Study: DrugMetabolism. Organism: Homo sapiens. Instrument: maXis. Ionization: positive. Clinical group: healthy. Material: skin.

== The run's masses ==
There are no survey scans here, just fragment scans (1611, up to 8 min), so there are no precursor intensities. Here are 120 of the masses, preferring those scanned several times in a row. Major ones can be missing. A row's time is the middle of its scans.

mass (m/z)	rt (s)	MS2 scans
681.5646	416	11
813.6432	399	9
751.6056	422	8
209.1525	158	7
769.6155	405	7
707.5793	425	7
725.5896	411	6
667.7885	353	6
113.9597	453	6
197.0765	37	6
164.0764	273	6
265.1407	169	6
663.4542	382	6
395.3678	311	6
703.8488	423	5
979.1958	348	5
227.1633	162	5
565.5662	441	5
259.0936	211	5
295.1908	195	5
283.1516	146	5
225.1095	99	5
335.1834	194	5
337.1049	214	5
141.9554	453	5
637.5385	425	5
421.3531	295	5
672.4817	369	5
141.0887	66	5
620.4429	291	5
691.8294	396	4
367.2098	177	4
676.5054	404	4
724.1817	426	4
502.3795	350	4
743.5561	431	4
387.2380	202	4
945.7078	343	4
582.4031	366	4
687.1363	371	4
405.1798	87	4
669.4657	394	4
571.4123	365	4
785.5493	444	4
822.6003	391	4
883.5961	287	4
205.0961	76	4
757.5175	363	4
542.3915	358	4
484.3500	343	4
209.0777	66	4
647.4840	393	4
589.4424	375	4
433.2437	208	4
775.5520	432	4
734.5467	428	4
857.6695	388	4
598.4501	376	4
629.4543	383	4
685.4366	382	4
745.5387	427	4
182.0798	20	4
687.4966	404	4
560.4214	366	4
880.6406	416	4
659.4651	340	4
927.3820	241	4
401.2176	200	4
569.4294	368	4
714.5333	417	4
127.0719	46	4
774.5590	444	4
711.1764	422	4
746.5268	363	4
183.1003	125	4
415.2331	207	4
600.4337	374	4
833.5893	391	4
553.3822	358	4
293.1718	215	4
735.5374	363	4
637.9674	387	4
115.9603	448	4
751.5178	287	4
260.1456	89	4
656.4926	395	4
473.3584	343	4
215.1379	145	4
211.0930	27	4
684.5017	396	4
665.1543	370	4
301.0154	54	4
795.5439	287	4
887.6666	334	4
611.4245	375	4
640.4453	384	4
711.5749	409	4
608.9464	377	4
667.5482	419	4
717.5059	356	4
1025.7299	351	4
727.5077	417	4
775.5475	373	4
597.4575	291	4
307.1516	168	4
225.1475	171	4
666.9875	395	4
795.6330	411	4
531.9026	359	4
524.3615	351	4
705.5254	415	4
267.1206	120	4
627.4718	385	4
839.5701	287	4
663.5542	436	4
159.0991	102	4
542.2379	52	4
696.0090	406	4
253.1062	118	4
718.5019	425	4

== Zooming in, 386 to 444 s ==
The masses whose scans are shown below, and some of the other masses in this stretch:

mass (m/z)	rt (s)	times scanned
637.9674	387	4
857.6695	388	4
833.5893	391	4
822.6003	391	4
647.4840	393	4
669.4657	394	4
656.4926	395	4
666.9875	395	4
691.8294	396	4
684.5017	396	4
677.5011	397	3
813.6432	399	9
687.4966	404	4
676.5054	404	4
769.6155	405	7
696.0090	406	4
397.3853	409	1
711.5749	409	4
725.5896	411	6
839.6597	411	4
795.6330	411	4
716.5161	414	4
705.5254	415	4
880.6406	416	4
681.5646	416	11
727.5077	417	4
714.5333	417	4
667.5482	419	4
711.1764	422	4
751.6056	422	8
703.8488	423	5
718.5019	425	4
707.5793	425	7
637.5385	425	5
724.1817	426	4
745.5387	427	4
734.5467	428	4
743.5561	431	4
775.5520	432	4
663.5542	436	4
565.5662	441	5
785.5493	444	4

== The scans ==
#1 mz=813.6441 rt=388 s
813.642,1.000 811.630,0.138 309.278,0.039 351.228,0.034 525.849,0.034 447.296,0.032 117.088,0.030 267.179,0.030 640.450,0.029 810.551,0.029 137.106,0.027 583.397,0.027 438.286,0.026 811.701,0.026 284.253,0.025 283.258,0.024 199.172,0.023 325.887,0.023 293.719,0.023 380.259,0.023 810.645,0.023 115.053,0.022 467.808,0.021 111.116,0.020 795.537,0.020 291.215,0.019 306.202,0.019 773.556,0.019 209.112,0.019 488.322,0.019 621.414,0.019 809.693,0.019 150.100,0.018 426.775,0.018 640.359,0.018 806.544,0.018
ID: By mass alone: 111.116 C8H15+.

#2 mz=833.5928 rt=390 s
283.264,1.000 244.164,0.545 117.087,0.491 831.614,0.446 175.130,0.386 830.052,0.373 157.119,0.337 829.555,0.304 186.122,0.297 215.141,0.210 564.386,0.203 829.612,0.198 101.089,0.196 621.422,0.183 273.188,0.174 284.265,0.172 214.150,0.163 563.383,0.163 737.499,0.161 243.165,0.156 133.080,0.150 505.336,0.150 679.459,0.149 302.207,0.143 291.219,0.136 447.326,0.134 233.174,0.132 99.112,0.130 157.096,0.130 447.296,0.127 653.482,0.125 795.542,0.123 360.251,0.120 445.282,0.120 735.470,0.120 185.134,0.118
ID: Tentative composition C48H83NO8P+. The selected precursor is its M+1 isotope peak.

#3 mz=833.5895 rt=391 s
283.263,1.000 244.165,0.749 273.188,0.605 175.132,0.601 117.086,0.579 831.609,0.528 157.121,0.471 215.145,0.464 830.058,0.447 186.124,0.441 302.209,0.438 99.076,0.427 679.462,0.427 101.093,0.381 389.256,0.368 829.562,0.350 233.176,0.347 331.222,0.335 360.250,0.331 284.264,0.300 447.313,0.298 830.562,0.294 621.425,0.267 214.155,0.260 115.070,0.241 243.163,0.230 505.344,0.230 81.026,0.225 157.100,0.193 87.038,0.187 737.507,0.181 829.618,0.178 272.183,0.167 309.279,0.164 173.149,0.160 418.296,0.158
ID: A weak lead: PC 40:7, C48H82NO8P, [M+H]+. The selected precursor is its M+1 isotope peak. (p = 0.57)

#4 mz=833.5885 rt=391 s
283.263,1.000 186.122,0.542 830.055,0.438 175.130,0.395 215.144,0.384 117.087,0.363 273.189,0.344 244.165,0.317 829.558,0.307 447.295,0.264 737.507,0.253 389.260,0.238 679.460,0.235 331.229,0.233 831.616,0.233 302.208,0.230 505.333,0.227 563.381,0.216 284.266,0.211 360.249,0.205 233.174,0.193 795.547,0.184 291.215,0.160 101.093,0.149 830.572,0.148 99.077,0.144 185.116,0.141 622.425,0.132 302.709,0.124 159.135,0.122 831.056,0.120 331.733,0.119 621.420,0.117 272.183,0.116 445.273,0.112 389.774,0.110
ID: A weak lead: PC 40:7, C48H82NO8P, [M+H]+. The selected precursor is its M+1 isotope peak. (p = 0.56)

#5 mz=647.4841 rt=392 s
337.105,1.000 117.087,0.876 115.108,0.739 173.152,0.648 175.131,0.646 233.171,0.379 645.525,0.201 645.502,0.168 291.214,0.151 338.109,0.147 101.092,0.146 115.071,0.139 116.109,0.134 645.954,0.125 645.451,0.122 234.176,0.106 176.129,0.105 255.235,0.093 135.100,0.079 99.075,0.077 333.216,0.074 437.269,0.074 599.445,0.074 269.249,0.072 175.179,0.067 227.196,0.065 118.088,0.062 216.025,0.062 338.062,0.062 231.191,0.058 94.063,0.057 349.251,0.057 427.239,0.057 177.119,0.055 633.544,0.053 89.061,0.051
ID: By mass alone: 135.100 C6H15O3+, 89.061 C4H9O2+.

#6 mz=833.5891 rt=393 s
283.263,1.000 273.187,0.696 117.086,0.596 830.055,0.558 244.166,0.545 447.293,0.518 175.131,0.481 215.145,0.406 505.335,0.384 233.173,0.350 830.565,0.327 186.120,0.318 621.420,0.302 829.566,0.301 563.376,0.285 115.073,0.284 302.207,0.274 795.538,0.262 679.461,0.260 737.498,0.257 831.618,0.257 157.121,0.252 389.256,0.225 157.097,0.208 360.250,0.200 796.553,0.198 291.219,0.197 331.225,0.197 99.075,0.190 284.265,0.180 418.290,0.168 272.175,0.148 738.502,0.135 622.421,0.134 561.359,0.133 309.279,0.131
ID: Tentative composition C48H83NO8P+. The selected precursor is its M+1 isotope peak.

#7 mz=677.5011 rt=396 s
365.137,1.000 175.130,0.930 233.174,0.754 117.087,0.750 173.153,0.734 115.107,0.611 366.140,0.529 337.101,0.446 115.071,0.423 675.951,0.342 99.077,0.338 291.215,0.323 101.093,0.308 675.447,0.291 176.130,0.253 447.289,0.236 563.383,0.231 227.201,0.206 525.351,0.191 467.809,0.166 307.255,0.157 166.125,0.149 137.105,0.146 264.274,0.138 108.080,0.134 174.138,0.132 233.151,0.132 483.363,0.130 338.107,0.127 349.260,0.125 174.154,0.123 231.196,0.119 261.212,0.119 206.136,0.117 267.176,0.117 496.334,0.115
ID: Tentative composition C37H70N2NaO7+. This scan alone may not settle the call.

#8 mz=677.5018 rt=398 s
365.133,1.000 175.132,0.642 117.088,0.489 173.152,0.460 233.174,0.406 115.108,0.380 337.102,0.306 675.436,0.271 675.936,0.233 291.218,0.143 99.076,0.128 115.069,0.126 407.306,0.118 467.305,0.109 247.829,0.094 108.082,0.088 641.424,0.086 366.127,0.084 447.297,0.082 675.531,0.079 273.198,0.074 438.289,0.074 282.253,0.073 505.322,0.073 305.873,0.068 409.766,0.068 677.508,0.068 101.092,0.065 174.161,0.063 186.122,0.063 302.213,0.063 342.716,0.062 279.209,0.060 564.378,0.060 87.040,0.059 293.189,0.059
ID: Tentative composition C37H70N2NaO7+. This scan alone may not settle the call.

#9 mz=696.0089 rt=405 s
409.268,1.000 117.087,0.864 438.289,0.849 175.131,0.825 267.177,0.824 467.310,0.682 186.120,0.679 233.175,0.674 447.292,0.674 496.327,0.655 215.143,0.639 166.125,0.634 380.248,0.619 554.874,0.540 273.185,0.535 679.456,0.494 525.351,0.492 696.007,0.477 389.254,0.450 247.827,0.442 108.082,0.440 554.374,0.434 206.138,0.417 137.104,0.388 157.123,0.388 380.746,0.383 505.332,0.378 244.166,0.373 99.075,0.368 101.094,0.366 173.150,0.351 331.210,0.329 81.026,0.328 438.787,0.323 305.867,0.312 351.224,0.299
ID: By mass alone: 157.123 C9H17O2+, 108.082 C7H10N+.

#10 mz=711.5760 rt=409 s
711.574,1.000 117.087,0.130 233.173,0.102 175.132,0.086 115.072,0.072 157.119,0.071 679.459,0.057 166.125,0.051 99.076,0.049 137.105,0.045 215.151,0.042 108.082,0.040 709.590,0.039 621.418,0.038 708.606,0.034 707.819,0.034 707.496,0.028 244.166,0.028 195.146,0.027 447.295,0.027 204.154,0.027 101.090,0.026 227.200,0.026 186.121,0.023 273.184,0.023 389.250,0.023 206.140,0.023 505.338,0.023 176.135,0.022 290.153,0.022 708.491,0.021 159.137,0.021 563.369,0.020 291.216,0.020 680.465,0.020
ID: Tentative composition C42H79O8+. Another ion of the same compound would help confirm this.

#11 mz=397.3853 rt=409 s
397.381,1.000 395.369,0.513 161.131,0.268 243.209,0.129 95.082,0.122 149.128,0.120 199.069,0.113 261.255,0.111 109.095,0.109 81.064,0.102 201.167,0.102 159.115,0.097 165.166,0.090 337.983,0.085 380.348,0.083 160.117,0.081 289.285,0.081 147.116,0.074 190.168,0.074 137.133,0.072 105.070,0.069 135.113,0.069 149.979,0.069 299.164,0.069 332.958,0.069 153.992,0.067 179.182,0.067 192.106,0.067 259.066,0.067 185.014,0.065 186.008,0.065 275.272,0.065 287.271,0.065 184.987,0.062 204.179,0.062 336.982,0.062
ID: Tentative composition C29H49+. This scan alone may not settle the call.

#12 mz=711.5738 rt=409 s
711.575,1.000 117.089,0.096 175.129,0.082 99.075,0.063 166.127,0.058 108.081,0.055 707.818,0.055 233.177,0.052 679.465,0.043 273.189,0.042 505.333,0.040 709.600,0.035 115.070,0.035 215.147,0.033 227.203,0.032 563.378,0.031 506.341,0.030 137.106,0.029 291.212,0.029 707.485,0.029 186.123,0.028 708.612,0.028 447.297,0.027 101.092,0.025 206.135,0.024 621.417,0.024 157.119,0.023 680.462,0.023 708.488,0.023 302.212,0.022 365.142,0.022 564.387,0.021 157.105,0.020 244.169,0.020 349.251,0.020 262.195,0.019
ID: Tentative composition C42H79O8+. Another ion of the same compound would help confirm this.

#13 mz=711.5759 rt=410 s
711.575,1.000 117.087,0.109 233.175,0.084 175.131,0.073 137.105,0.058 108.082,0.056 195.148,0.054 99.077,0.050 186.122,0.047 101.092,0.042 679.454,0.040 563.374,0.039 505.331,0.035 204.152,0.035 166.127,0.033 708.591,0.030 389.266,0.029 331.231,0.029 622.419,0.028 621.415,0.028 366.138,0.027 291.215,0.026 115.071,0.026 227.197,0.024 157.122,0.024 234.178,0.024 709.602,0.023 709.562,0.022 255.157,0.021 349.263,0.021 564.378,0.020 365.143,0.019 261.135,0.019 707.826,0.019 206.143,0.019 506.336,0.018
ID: Tentative composition C42H79O8+. Another ion of the same compound would help confirm this.

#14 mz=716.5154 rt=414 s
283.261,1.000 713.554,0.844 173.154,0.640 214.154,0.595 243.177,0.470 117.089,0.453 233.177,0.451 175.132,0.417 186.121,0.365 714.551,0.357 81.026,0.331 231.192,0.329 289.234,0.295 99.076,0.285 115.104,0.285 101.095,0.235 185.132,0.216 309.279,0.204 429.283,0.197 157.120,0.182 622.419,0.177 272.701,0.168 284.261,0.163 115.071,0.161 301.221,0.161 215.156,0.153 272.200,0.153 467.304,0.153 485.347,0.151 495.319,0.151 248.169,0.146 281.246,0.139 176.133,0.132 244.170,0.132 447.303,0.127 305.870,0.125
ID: Tentative composition C35H74NO13+. The call may need more than this one scan. (p = 0.67).
Fragment ions: 101.095 C6H13O+; 117.089 C6H13O2+; 173.154 C10H21O2+; 175.132 C9H19O3+; 185.132 C14H17+; 231.192 C13H27O3+; 244.170 C16H22NO+; 272.200 C18H26NO+; 281.246 C18H33O2+; 283.261 C18H35O2+; 289.234 C16H33O4+; 309.279 C20H37O2+

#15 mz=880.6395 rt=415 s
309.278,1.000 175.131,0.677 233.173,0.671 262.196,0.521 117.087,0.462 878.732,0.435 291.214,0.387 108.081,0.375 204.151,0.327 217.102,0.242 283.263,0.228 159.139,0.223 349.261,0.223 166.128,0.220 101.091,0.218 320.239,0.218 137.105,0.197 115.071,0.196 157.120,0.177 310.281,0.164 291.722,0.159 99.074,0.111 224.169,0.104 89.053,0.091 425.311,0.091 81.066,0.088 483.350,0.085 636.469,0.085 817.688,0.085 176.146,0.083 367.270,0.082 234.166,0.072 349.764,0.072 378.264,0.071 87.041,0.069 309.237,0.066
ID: By mass alone: 159.139 C9H19O2+, 108.081 C7H10N+.

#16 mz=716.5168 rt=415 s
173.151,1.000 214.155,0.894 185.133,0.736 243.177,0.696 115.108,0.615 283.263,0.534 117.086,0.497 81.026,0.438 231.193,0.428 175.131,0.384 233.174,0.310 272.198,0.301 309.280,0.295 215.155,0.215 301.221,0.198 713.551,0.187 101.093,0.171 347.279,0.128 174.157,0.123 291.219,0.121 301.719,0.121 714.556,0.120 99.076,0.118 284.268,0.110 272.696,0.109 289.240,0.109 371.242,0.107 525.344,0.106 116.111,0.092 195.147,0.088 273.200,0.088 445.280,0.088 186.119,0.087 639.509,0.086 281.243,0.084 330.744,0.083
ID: Tentative composition C35H74NO13+. The call may need more than this one scan. (p = 0.57).
Fragment ions: 173.151 C10H21O2+; 175.131 C9H19O3+; 185.133 C14H17+; 231.193 C13H27O3+; 233.174 C12H25O4+; 272.198 C18H26NO+; 283.263 C18H35O2+; 309.280 C20H37O2+; 347.279 C19H39O5+; 371.242 C20H35O6+

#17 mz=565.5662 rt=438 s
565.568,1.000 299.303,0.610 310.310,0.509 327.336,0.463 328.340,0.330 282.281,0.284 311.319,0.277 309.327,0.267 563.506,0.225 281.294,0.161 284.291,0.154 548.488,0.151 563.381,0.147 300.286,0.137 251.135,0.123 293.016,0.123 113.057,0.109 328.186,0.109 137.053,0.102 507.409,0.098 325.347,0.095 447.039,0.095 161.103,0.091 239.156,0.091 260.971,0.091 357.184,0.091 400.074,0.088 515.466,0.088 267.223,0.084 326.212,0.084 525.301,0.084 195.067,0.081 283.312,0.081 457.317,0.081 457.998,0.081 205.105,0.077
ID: Tentative composition C36H73N2O2+. (p = 0.58).
Ranked candidates for C36H72N2O2 [M+H]+: N-[2-(hexadecanoylamino)ethyl]octadecanamide, CCCCCCCCCCCCCCCCCC(=O)NCCNC(=O)CCCCCCCCCCCCCCC (0.38); N-[4-(hexadecanoylamino)butyl]hexadecanamide, CCCCCCCCCCCCCCCC(=O)NCCCCNC(=O)CCCCCCCCCCCCCCC (0.06); other (0.56)
Fragment ions: 113.057 C6H9O2+; 281.294 C18H37N2+; 283.312 C18H39N2+; 284.291 C18H38NO+; 299.303 C18H39N2O+; 300.286 C18H38NO2+; 309.327 C20H41N2+; 310.310 C20H40NO+; 325.347 C22H45O+; 327.336 C20H43N2O+; 565.568 precursor

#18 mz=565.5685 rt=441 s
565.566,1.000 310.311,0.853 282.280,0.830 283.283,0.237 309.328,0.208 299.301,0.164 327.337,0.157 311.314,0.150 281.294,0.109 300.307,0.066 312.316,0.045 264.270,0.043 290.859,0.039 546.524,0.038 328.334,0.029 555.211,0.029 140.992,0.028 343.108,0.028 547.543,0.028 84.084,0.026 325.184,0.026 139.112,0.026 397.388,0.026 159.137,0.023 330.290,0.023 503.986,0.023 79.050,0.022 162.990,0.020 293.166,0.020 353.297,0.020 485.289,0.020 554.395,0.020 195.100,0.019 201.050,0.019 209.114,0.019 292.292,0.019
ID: [M+H]+ of C36H72N2O2; probably N-[2-(hexadecanoylamino)ethyl]octadecanamide, CCCCCCCCCCCCCCCCCC(=O)NCCNC(=O)CCCCCCCCCCCCCCC or a near isomer. (p = 0.71).
Fragment ions: 264.270 C18H34N+; 281.294 C18H37N2+; 282.280 C18H36NO+; 309.328 C20H41N2+; 310.311 C20H40NO+; 327.337 C20H43N2O+; 565.566 precursor

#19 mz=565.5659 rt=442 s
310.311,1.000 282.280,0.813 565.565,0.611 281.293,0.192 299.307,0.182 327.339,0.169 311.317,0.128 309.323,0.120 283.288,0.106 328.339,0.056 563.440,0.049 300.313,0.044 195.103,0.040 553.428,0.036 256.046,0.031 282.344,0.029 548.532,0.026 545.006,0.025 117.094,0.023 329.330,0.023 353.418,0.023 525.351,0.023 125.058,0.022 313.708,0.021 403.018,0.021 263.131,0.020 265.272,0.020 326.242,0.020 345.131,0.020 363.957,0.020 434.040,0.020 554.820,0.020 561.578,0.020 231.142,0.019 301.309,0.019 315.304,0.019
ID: [M+H]+ of C36H72N2O2; probably N-[2-(hexadecanoylamino)ethyl]octadecanamide, CCCCCCCCCCCCCCCCCC(=O)NCCNC(=O)CCCCCCCCCCCCCCC or a near isomer. (p = 0.71).
Fragment ions: 281.293 C18H37N2+; 282.280 C18H36NO+; 299.307 C18H39N2O+; 309.323 C20H41N2+; 310.311 C20H40NO+; 327.339 C20H43N2O+; 565.565 precursor

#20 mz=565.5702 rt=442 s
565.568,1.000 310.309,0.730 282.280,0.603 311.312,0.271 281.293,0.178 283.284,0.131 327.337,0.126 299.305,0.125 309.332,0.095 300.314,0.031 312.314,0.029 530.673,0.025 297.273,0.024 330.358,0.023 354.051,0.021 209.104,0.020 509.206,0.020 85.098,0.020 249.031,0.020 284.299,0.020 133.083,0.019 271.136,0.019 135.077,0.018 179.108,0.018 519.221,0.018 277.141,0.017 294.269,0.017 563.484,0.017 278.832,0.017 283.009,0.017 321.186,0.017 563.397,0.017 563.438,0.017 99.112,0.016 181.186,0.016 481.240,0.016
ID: [M+H]+ of C36H72N2O2; probably N-[2-(hexadecanoylamino)ethyl]octadecanamide, CCCCCCCCCCCCCCCCCC(=O)NCCNC(=O)CCCCCCCCCCCCCCC or a near isomer. (p = 0.71).
Fragment ions: 281.293 C18H37N2+; 282.280 C18H36NO+; 299.305 C18H39N2O+; 310.309 C20H40NO+; 327.337 C20H43N2O+; 565.568 precursor

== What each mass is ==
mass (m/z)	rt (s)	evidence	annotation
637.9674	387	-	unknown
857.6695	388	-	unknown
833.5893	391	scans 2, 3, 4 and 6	perhaps an isotope peak of C48H83NO8P+
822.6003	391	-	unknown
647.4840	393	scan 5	unknown
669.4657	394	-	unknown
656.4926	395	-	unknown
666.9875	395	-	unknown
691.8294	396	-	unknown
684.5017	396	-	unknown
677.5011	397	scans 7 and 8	tentatively C37H70N2NaO7+
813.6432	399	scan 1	unknown
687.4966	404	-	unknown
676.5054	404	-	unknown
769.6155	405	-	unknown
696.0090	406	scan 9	unknown
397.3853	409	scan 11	tentatively C29H49+
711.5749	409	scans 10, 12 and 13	tentatively C42H79O8+
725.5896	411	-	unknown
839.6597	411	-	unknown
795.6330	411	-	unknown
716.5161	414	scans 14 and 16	tentatively C35H74NO13+
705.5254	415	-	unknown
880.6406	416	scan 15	unknown
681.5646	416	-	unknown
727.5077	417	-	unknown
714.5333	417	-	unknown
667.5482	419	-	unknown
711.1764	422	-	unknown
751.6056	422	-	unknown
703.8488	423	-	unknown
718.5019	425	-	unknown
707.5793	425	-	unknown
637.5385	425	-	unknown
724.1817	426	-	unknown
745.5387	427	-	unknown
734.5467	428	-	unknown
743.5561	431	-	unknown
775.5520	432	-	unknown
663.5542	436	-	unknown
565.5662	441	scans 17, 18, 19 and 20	likely N-[2-(hexadecanoylamino)ethyl]octadecanamide or an isomer, C36H72N2O2 [M+H]+, usually a lab contaminant
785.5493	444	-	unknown